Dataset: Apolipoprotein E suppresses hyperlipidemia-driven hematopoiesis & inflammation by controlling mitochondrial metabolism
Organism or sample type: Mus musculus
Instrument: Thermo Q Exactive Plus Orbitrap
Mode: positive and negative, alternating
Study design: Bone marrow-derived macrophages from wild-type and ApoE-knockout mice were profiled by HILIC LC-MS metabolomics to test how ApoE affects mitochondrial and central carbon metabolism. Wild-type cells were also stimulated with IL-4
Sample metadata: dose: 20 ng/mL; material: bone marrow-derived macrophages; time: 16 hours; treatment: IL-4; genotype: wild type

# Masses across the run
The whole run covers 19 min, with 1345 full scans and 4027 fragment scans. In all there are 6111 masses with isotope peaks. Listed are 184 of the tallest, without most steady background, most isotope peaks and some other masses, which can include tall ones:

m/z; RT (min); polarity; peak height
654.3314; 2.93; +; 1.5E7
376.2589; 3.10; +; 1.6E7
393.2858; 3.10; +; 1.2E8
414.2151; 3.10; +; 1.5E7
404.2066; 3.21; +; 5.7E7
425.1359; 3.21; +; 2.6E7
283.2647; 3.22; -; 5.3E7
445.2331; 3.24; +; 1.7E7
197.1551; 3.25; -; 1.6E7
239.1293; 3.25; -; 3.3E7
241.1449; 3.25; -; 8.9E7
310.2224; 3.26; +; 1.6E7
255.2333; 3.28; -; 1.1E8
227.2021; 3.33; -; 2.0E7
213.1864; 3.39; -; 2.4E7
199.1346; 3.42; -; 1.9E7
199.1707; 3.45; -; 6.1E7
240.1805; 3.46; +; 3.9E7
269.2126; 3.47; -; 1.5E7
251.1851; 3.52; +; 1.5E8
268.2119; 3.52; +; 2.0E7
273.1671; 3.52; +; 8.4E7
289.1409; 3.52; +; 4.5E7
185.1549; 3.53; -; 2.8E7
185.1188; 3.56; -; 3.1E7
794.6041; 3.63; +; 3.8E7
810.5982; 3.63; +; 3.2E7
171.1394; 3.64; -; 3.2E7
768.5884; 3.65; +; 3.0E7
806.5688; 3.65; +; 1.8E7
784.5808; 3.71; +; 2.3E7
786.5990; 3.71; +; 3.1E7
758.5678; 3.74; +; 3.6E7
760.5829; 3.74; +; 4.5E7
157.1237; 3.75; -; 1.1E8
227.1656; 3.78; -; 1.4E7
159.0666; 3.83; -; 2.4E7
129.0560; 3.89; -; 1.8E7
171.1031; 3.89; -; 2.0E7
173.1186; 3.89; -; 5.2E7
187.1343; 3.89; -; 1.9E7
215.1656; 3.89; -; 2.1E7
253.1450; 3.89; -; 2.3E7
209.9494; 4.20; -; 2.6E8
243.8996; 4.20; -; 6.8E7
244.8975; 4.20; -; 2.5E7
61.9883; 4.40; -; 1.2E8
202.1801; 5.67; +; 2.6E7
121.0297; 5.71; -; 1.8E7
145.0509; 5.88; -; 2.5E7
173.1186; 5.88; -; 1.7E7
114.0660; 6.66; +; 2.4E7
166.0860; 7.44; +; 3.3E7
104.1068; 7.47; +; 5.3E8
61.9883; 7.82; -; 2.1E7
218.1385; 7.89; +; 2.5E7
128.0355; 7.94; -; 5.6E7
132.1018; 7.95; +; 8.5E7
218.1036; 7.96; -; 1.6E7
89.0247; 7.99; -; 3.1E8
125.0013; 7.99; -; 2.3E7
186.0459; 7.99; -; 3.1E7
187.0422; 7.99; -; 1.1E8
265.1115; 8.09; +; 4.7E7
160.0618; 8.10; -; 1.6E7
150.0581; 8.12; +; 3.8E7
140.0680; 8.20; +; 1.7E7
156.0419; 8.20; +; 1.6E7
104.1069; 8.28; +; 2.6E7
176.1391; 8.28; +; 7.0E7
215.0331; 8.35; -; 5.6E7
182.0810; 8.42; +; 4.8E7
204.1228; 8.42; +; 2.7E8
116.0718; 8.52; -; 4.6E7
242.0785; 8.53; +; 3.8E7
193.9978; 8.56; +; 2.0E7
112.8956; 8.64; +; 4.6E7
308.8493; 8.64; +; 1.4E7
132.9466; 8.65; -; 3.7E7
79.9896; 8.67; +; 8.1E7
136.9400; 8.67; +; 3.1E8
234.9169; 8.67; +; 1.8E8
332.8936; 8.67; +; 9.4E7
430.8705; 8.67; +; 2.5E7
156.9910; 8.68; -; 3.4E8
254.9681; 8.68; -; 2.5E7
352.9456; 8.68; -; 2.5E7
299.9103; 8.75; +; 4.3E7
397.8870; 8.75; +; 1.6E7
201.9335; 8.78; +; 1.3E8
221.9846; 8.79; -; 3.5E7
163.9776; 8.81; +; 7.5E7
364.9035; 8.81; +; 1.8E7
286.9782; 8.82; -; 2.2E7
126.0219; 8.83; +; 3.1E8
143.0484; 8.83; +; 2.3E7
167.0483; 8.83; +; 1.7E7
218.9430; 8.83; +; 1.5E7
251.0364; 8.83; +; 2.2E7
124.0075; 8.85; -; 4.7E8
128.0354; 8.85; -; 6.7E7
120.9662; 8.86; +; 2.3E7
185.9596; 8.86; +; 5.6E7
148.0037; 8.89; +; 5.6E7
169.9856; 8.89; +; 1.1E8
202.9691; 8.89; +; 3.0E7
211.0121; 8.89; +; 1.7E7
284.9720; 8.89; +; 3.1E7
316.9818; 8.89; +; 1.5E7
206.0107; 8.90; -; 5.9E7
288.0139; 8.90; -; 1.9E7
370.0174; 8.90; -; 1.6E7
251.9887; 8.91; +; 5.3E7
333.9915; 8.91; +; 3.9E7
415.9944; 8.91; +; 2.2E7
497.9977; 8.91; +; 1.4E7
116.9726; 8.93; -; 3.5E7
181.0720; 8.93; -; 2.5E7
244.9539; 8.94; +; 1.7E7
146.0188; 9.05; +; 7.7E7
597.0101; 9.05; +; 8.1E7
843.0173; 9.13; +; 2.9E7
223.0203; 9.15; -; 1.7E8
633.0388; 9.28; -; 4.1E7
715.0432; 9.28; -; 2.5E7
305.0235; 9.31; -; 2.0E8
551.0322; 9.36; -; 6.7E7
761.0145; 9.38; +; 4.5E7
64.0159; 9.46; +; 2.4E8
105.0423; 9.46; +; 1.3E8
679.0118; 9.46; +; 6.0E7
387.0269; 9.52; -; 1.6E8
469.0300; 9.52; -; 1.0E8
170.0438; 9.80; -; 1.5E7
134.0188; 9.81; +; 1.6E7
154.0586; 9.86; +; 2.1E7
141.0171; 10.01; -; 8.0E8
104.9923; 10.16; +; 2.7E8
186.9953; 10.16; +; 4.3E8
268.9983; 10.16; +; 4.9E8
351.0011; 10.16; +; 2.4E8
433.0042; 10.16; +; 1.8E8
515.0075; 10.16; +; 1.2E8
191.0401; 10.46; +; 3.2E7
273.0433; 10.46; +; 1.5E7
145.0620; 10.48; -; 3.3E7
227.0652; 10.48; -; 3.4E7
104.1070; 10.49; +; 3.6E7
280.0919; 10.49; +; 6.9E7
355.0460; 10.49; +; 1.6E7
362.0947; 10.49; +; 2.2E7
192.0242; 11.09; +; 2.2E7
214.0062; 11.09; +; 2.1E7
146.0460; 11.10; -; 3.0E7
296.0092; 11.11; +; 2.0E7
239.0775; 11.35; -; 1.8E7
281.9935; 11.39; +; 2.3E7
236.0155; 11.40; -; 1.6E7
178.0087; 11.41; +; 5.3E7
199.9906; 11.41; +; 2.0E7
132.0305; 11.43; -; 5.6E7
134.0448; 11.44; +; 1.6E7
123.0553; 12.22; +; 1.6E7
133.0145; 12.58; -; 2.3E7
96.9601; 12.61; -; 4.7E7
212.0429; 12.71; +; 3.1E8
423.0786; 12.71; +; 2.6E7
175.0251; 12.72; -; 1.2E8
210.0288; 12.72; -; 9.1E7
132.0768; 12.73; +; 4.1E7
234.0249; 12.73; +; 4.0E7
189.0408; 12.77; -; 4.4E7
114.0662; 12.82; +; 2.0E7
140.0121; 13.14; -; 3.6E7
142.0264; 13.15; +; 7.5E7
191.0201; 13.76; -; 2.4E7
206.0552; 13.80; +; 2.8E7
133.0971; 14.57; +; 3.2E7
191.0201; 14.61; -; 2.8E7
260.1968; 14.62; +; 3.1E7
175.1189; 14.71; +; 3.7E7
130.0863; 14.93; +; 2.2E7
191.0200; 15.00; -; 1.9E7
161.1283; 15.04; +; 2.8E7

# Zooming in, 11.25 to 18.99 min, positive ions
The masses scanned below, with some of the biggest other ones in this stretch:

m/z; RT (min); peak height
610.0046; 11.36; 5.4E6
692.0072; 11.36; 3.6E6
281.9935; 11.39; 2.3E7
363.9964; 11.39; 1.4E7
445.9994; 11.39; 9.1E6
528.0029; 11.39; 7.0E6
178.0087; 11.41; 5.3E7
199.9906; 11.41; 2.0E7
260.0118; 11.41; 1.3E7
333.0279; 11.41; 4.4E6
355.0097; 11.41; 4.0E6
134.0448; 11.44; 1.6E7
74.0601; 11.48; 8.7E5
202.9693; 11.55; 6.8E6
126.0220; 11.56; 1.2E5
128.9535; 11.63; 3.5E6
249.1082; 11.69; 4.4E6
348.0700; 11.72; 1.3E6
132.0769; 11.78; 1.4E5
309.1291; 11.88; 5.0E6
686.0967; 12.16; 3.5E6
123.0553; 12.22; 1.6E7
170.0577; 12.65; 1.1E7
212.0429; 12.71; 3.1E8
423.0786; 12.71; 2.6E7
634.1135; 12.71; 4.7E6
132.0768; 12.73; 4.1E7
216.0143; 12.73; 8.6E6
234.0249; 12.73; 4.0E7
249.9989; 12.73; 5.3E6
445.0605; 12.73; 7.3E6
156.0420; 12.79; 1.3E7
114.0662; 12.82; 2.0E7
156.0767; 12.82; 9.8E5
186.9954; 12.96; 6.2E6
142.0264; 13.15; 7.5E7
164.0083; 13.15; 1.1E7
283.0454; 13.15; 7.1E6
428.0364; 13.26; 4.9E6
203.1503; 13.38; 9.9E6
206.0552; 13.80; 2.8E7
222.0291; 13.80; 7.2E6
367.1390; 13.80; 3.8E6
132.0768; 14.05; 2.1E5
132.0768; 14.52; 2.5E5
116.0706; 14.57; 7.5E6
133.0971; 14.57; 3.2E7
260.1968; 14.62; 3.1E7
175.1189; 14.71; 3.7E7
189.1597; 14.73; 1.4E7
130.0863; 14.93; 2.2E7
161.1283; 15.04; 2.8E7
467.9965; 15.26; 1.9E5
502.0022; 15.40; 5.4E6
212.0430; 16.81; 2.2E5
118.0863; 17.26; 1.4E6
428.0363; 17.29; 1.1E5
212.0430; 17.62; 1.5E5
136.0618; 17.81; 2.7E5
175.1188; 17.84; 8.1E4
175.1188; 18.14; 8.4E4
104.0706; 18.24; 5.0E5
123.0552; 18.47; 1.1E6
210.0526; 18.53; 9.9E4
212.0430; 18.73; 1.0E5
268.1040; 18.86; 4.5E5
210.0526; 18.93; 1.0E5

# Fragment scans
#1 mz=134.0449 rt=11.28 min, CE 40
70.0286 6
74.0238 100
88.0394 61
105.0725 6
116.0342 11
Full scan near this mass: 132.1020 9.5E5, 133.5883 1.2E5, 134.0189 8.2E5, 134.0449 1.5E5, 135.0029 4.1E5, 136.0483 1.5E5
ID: Best structure, with high confidence: Aspartic acid, NC(CC(=O)O)C(=O)O (C4H7NO4, [M+H]+).
Annotated peaks: 116.0342 = C4H6NO3+ (loss of H2O); 88.0394 = C3H6NO2+ (loss of CH2O2); 74.0238 = C2H4NO2+ (loss of C2H4O2); 70.0286 = C3H4NO+ (loss of CH2O2 + H2O)
Candidates for C4H7NO4 [M+H]+, with the chance of each: Aspartic acid, NC(CC(=O)O)C(=O)O: 0.97; not listed: 0.03

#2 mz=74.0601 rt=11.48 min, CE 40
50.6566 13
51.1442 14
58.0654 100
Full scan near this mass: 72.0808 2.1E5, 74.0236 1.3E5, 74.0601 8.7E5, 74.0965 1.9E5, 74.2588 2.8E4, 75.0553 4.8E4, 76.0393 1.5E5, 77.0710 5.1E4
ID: Composition C3H8NO+; not identified further. This scan alone may not settle the call.

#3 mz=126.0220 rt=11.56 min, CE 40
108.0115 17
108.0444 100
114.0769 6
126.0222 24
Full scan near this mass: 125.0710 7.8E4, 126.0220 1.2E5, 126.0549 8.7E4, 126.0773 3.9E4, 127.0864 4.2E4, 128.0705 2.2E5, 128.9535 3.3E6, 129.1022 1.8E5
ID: Ion formula probably C2H8NO3S+. The spectrum may be mixed.

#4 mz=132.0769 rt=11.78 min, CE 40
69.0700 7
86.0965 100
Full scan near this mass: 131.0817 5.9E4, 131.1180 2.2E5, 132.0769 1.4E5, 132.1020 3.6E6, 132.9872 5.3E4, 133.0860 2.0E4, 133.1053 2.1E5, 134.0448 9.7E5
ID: Ion formula probably C4H10N3O2+. Another ion of the same compound would help confirm this. Some main peaks are unassigned, so the spectrum may be mixed. The spectrum may be mixed.

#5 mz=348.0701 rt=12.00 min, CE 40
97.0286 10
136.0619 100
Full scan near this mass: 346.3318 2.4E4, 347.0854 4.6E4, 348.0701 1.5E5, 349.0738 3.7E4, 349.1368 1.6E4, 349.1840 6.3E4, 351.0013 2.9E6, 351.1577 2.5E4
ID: Tentatively adenosine 5'-monophosphate, Nc1ncnc2c1ncn2C1OC(COP(=O)(O)O)C(O)C1O or a related isomer (C10H14N5O7P, [M+H]+).
Annotated peaks: 136.0619 = C5H6N5+; 97.0286 = C5H5O2+
Candidates for C10H14N5O7P [M+H]+, with the chance of each: adenosine 5'-monophosphate, Nc1ncnc2c1ncn2C1OC(COP(=O)(O)O)C(O)C1O: 0.47; 2'-Adenylic acid, Nc1ncnc2c1ncn2C1OC(CO)C(O)C1OP(=O)(O)O: 0.12; 7-(5-O-phosphono-ribofuranosyl)-7H-purin-2-amine, N=c1nc2ncn(C3OC(COP(=O)(O)O)C(O)C3O)c2c[nH]1: 0.05; 3'-AMP, Nc1ncnc2c1ncn2C1OC(CO)C(OP(=O)(O)O)C1O: 0.04; 9-(5-O-phosphono-ribofuranosyl)-9H-purin-2-amine, Nc1ncc2ncn(C3OC(COP(=O)(O)O)C(O)C3O)c2n1: 0.03; not listed: 0.29

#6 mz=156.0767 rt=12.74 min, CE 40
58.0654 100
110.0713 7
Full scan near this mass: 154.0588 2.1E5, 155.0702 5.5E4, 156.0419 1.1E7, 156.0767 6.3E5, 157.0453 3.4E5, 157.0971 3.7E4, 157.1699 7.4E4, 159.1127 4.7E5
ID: Tentatively histidine, NC(Cc1c[nH]cn1)C(=O)O (C6H9N3O2, [M+H]+). The spectrum may be mixed.
Annotated peaks: 110.0713 = C5H8N3+ (loss of CH2O2); 58.0654 = C3H8N+ (loss of C3H2N2O2)
Candidates for C6H9N3O2 [M+H]+, with the chance of each: histidine, NC(Cc1c[nH]cn1)C(=O)O: 0.51; not listed: 0.49

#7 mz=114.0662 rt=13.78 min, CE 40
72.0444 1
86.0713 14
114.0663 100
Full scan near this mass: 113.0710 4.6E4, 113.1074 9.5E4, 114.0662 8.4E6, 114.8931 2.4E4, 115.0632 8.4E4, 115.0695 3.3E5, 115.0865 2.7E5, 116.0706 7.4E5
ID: Tentatively Creatinine, CN1CC(=O)NC1=N or a related isomer (C4H7N3O, [M+H]+).
Annotated peaks: 114.0663 = C4H8N3O+ precursor; 86.0713 = C3H8N3+ (loss of CO); 72.0444 = C3H6NO+ (loss of CH2N2)
Candidates for C4H7N3O [M+H]+, with the chance of each: Creatinine, CN1CC(=O)NC1=N: 0.34; not listed: 0.66

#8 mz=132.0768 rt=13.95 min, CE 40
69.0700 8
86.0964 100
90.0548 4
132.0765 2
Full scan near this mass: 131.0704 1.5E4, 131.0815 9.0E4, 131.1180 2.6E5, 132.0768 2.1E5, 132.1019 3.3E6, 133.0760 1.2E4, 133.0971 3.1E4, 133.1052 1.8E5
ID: Composition C4H10N3O2+; not identified further. Some main peaks are unassigned, so the spectrum may be mixed. The spectrum may be mixed.

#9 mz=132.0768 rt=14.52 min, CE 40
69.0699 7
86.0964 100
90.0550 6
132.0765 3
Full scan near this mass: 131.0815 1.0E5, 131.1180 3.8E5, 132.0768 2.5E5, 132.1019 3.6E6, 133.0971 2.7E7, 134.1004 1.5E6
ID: Composition C4H10N3O2+; not identified further. Some main peaks are unassigned, so the spectrum may be mixed. The spectrum may be mixed.

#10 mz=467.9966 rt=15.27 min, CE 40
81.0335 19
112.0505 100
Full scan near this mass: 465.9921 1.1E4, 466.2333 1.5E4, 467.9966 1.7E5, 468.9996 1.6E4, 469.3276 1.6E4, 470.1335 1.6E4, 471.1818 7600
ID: Likely dCTP, Nc1ccn(C2CC(O)C(COP(=O)(O)OP(=O)(O)OP(=O)(O)O)O2)c(=O)n1 or a close isomer (C9H16N3O13P3, [M+H]+).
Annotated peaks: 112.0505 = C4H6N3O+; 81.0335 = C5H5O+
Candidates for C9H16N3O13P3 [M+H]+, with the chance of each: dCTP, Nc1ccn(C2CC(O)C(COP(=O)(O)OP(=O)(O)OP(=O)(O)O)O2)c(=O)n1: 0.21; Nc1ccn(C2OC(COP(=O)(O)OP(=O)(O)OP(=O)(O)O)CC2O)c(=O)n1: 0.05; not listed: 0.74

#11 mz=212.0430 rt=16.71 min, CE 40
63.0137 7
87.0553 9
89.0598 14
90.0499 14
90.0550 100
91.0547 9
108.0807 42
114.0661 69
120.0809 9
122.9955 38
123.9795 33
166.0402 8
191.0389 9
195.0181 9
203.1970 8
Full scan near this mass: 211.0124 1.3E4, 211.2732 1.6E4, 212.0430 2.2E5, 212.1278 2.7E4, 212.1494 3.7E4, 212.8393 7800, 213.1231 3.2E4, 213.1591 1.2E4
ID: Likely Phosphocreatine, CN(CC(=O)O)C(=N)NP(=O)(O)O (C4H10N3O5P, [M+H]+).
Annotated peaks: 123.9795 = CH3NO4P+ (loss of C3H8N2O); 114.0661 = C4H8N3O+ (loss of H3PO4); 90.0550 = C3H8NO2+; 87.0553 = C3H7N2O+
Candidates for C4H10N3O5P [M+H]+, with the chance of each: Phosphocreatine, CN(CC(=O)O)C(=N)NP(=O)(O)O: 0.88; not listed: 0.12

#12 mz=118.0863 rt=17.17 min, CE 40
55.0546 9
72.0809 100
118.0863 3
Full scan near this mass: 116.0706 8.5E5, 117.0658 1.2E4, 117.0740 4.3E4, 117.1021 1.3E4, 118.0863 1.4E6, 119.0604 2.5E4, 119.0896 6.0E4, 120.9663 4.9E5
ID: Composition C5H12NO2+; not identified further. Likely class: Carboxylic acids and derivatives.
Annotated peaks: 118.0863 = C5H12NO2+ precursor; 72.0809 = C4H10N+ (loss of CH2O2); 55.0546 = C4H7+ (loss of CH5NO2)

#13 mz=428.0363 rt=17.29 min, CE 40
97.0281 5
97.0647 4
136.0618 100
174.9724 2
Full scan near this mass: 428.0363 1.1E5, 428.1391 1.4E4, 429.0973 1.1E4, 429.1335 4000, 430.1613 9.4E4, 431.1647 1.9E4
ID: Likely Adenosine 5'-diphosphate, Nc1ncnc2c1ncn2C1OC(COP(=O)(O)OP(=O)(O)O)C(O)C1O (C10H15N5O10P2, [M+H]+).
Annotated peaks: 136.0618 = C5H6N5+ protonated adenine; 97.0281 = C5H5O2+
Candidates for C10H15N5O10P2 [M+H]+, with the chance of each: Adenosine 5'-diphosphate, Nc1ncnc2c1ncn2C1OC(COP(=O)(O)OP(=O)(O)O)C(O)C1O: 0.77; Adenosine 3',5'-diphosphate, Nc1ncnc2c1ncn2C1OC(COP(=O)(O)O)C(OP(=O)(O)O)C1O: 0.05; not listed: 0.18

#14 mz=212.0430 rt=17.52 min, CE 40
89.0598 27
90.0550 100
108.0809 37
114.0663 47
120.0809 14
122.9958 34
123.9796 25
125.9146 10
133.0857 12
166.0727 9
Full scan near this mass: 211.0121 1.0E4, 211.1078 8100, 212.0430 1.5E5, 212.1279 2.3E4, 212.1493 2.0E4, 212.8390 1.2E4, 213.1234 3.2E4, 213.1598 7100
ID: Likely Phosphocreatine, CN(CC(=O)O)C(=N)NP(=O)(O)O (C4H10N3O5P, [M+H]+).
Annotated peaks: 123.9796 = CH3NO4P+ (loss of C3H8N2O); 114.0663 = C4H8N3O+ (loss of H3PO4); 90.0550 = C3H8NO2+
Candidates for C4H10N3O5P [M+H]+, with the chance of each: Phosphocreatine, CN(CC(=O)O)C(=N)NP(=O)(O)O: 0.88; not listed: 0.12

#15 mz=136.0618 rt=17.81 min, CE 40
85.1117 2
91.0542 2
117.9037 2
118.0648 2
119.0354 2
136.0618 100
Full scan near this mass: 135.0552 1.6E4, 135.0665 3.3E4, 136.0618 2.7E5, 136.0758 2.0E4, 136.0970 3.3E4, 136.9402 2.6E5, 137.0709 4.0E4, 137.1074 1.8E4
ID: Composition C5H6N5+; not identified further.

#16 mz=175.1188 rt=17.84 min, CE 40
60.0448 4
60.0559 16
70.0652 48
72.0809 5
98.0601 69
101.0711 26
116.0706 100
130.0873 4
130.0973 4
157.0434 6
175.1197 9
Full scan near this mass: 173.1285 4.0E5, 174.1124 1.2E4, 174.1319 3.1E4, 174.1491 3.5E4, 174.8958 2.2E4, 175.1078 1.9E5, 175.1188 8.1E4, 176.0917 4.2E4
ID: Tentatively Arginine, NC(N)=NCCCC(N)C(=O)O (C6H14N4O2, [M+H]+). The spectrum may be mixed.
Annotated peaks: 175.1197 = C6H15N4O2+ precursor; 116.0706 = C5H10NO2+ (loss of CH5N3); 101.0711 = C4H9N2O+ (loss of C2H6N2O); 98.0601 = C5H8NO+ (loss of CH7N3O); 72.0809 = C4H10N+; 70.0652 = C4H8N+
Candidates for C6H14N4O2 [M+H]+, with the chance of each: Arginine, NC(N)=NCCCC(N)C(=O)O: 0.57; 5-amino-5-(diaminomethylideneamino)pentanoic acid, NC(N)=NC(N)CCCC(=O)O: 0.04; not listed: 0.39

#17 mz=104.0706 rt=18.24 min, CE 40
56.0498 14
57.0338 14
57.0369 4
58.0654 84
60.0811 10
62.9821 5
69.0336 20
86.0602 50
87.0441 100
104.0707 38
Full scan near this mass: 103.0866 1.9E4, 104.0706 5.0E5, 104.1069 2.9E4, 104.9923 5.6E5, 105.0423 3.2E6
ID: Likely gamma-Aminobutyric acid, NCCCC(=O)O (C4H9NO2, [M+H]+).
Annotated peaks: 104.0707 = C4H10NO2+ precursor; 87.0441 = C4H7O2+ (loss of NH3); 86.0602 = C4H8NO+ (loss of H2O); 69.0336 = C4H5O+ (loss of H2O + NH3); 60.0811 = C3H10N+ (loss of CO2); 58.0654 = C3H8N+ (loss of CH2O2); 57.0338 = C3H5O+ (loss of CH5NO); 56.0498 = C3H6N+ (loss of CH4O2)
Candidates for C4H9NO2 [M+H]+, with the chance of each: gamma-Aminobutyric acid, NCCCC(=O)O: 0.71; not listed: 0.29

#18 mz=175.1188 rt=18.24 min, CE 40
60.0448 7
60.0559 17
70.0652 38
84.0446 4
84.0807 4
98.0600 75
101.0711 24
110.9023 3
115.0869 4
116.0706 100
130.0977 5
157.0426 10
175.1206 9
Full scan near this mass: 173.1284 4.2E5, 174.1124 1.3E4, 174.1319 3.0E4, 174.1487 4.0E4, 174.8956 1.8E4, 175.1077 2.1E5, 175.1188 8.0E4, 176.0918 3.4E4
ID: Tentatively Arginine, NC(N)=NCCCC(N)C(=O)O (C6H14N4O2, [M+H]+). The spectrum may be mixed.
Annotated peaks: 175.1206 = C6H15N4O2+ precursor; 130.0977 = C5H12N3O+ (loss of CH3NO); 116.0706 = C5H10NO2+ (loss of CH5N3); 101.0711 = C4H9N2O+ (loss of C2H6N2O); 98.0600 = C5H8NO+ (loss of CH7N3O); 84.0807 = C5H10N+ (loss of CH5N3O2); 84.0446 = C4H6NO+ (loss of C2H9N3O); 70.0652 = C4H8N+; 60.0448 = C2H6NO+
Candidates for C6H14N4O2 [M+H]+, with the chance of each: Arginine, NC(N)=NCCCC(N)C(=O)O: 0.57; 5-amino-5-(diaminomethylideneamino)pentanoic acid, NC(N)=NC(N)CCCC(=O)O: 0.04; not listed: 0.39

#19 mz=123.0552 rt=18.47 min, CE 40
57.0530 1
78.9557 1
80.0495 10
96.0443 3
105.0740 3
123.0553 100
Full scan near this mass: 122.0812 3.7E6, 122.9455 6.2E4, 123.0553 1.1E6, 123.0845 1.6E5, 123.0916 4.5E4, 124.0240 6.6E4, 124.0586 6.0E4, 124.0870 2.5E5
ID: Tentatively Nicotinamide, NC(=O)c1cccnc1 or a related isomer (C6H6N2O, [M+H]+).
Annotated peaks: 123.0553 = C6H7N2O+ precursor; 96.0443 = C5H6NO+ (loss of HCN); 80.0495 = C5H6N+ (loss of HNCO)
Candidates for C6H6N2O [M+H]+, with the chance of each: Nicotinamide, NC(=O)c1cccnc1: 0.45; Isonicotinamide, NC(=O)c1ccncc1: 0.03; not listed: 0.52

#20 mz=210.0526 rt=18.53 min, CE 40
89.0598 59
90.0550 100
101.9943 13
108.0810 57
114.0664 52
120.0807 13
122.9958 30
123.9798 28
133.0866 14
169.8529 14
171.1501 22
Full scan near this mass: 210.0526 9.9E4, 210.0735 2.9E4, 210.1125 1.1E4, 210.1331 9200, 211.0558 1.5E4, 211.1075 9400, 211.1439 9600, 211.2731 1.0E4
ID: Small ions: 133.0866 C6H13O3+, 90.0550 C3H8NO2+, 89.0598 C4H9O2+. Candidate ion formulas, none certain: C7H13ClNO4+, score 0.11.

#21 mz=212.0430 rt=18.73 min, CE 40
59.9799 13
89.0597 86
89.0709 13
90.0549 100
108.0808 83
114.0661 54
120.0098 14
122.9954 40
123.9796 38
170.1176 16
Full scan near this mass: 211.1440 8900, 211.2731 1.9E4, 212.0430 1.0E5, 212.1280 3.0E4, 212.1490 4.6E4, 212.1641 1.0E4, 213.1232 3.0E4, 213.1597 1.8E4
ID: Likely Phosphocreatine, CN(CC(=O)O)C(=N)NP(=O)(O)O (C4H10N3O5P, [M+H]+).
Annotated peaks: 123.9796 = CH3NO4P+ (loss of C3H8N2O); 114.0661 = C4H8N3O+ (loss of H3PO4); 90.0549 = C3H8NO2+; 89.0709 = C3H9N2O+
Candidates for C4H10N3O5P [M+H]+, with the chance of each: Phosphocreatine, CN(CC(=O)O)C(=N)NP(=O)(O)O: 0.87; not listed: 0.13

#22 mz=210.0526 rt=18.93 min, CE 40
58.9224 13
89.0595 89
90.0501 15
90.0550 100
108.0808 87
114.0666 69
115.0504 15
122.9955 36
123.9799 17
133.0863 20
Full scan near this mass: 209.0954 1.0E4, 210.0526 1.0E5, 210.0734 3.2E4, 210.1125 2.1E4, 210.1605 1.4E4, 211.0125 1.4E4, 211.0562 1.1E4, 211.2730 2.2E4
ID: Small ions: 133.0863 C6H13O3+, 115.0504 C4H7N2O2+, 90.0550 C3H8NO2+, 89.0595 C4H9O2+. Candidate ion formulas, none certain: C7H13ClNO4+, score 0.15.

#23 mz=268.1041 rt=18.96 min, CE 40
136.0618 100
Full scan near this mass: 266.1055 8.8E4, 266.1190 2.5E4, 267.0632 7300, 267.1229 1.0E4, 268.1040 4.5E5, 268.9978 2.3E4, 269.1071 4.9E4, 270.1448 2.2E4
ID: Composition C10H14N5O4+; not identified further. This scan alone may not settle the call.
Annotated peaks: 136.0618 = C5H6N5+
Candidates for C10H13N5O4 [M+H]+, with the chance of each: Adenosine, Nc1ncnc2c1ncn2C1OC(CO)C(O)C1O: 0.25; 2-(hydroxymethyl)-5-(2-imino-1H-purin-9-yl)oxolane-3,4-diol, N=c1nc2c(c[nH]1)ncn2C1OC(CO)C(O)C1O: 0.06; not listed: 0.69

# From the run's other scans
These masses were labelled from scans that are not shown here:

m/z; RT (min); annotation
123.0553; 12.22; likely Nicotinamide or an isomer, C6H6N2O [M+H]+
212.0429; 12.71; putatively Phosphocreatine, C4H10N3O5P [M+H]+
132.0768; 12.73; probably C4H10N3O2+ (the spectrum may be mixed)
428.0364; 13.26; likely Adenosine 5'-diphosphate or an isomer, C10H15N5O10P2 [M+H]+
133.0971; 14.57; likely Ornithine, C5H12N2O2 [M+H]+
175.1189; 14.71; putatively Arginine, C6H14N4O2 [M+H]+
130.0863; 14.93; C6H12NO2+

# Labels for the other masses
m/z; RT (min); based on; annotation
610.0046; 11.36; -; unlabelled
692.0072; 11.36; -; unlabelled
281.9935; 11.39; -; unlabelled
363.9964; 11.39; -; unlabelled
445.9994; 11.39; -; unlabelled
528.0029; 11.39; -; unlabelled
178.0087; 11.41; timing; probably [M+2Na-H]+ of the molecule that gives 134.0448 (Aspartic acid)
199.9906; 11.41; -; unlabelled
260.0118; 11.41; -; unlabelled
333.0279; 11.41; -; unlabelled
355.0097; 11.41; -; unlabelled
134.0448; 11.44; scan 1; Aspartic acid, C4H7NO4 [M+H]+
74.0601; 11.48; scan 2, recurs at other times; probably C3H8NO+ (perhaps background, or a peak's tail)
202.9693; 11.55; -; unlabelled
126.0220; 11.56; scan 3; tentatively C2H8NO3S+ (the spectrum may be mixed)
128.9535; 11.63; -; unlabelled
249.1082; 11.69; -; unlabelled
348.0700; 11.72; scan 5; tentatively adenosine 5'-monophosphate or an isomer, C10H14N5O7P [M+H]+
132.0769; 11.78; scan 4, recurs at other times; tentatively C4H10N3O2+ (the spectrum may be mixed) (perhaps background, or a peak's tail)
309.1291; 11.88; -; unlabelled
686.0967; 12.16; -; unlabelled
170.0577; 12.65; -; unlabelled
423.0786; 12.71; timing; probably [2M+H]+ of the molecule that gives 212.0429 (putatively Phosphocreatine)
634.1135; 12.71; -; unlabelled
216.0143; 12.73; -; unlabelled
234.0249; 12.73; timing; probably [M+Na]+ of the molecule that gives 212.0429 (putatively Phosphocreatine)
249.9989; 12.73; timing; probably [M+K]+ of the molecule that gives 212.0429 (putatively Phosphocreatine)
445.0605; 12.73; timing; probably [2M+Na]+ of the molecule that gives 212.0429 (putatively Phosphocreatine)
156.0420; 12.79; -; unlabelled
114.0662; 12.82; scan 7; tentatively Creatinine or an isomer, C4H7N3O [M+H]+
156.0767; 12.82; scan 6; tentatively histidine, C6H9N3O2 [M+H]+ (the spectrum may be mixed)
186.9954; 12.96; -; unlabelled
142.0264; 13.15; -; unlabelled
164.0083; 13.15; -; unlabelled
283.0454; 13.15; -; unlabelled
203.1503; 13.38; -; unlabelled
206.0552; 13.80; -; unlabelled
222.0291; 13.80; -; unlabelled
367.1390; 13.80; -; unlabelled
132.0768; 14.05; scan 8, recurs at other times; probably C4H10N3O2+ (the spectrum may be mixed) (perhaps background, or a peak's tail)
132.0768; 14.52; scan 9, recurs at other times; probably C4H10N3O2+ (the spectrum may be mixed) (perhaps background, or a peak's tail)
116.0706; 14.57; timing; probably [M+H-NH3]+ of the molecule that gives 133.0971 (likely Ornithine)
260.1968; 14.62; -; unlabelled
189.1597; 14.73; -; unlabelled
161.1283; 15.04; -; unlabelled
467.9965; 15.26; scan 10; likely dCTP or an isomer, C9H16N3O13P3 [M+H]+
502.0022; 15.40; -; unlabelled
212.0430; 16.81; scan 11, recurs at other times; likely Phosphocreatine, C4H10N3O5P [M+H]+ (perhaps background, or a peak's tail)
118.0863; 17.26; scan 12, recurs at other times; C5H12NO2+ (perhaps background, or a peak's tail)
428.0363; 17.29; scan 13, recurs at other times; likely Adenosine 5'-diphosphate, C10H15N5O10P2 [M+H]+ (perhaps background, or a peak's tail)
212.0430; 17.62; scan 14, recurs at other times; likely Phosphocreatine, C4H10N3O5P [M+H]+ (perhaps background, or a peak's tail)
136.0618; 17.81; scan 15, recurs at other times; probably C5H6N5+ (perhaps background, or a peak's tail)
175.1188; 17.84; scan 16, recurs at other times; tentatively Arginine, C6H14N4O2 [M+H]+ (the spectrum may be mixed) (perhaps background, or a peak's tail)
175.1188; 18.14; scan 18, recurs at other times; tentatively Arginine, C6H14N4O2 [M+H]+ (the spectrum may be mixed) (perhaps background, or a peak's tail)
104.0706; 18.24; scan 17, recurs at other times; likely gamma-Aminobutyric acid, C4H9NO2 [M+H]+ (perhaps background, or a peak's tail)
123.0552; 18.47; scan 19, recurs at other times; tentatively Nicotinamide or an isomer, C6H6N2O [M+H]+ (perhaps background, or a peak's tail)
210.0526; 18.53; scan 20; unlabelled
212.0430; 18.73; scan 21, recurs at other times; likely Phosphocreatine, C4H10N3O5P [M+H]+ (perhaps background, or a peak's tail)
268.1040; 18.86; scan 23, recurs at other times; probably C10H14N5O4+ (perhaps background, or a peak's tail)
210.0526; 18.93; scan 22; unlabelled

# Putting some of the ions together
- At 11.44 min, 2 masses probably come from one molecule, Aspartic acid (C4H7NO4): 134.0448 [M+H]+ and 178.0087 [M+2Na-H]+.
- At 12.71 min, 5 masses probably come from one molecule, putatively Phosphocreatine (C4H10N3O5P): 212.0429 [M+H]+, 234.0249 [M+Na]+, 249.9989 [M+K]+, 423.0786 [2M+H]+ and 445.0605 [2M+Na]+.
- At 14.57 min, 2 masses probably come from one molecule, likely Ornithine (C5H12N2O2): 133.0971 [M+H]+ and 116.0706 [M+H-NH3]+.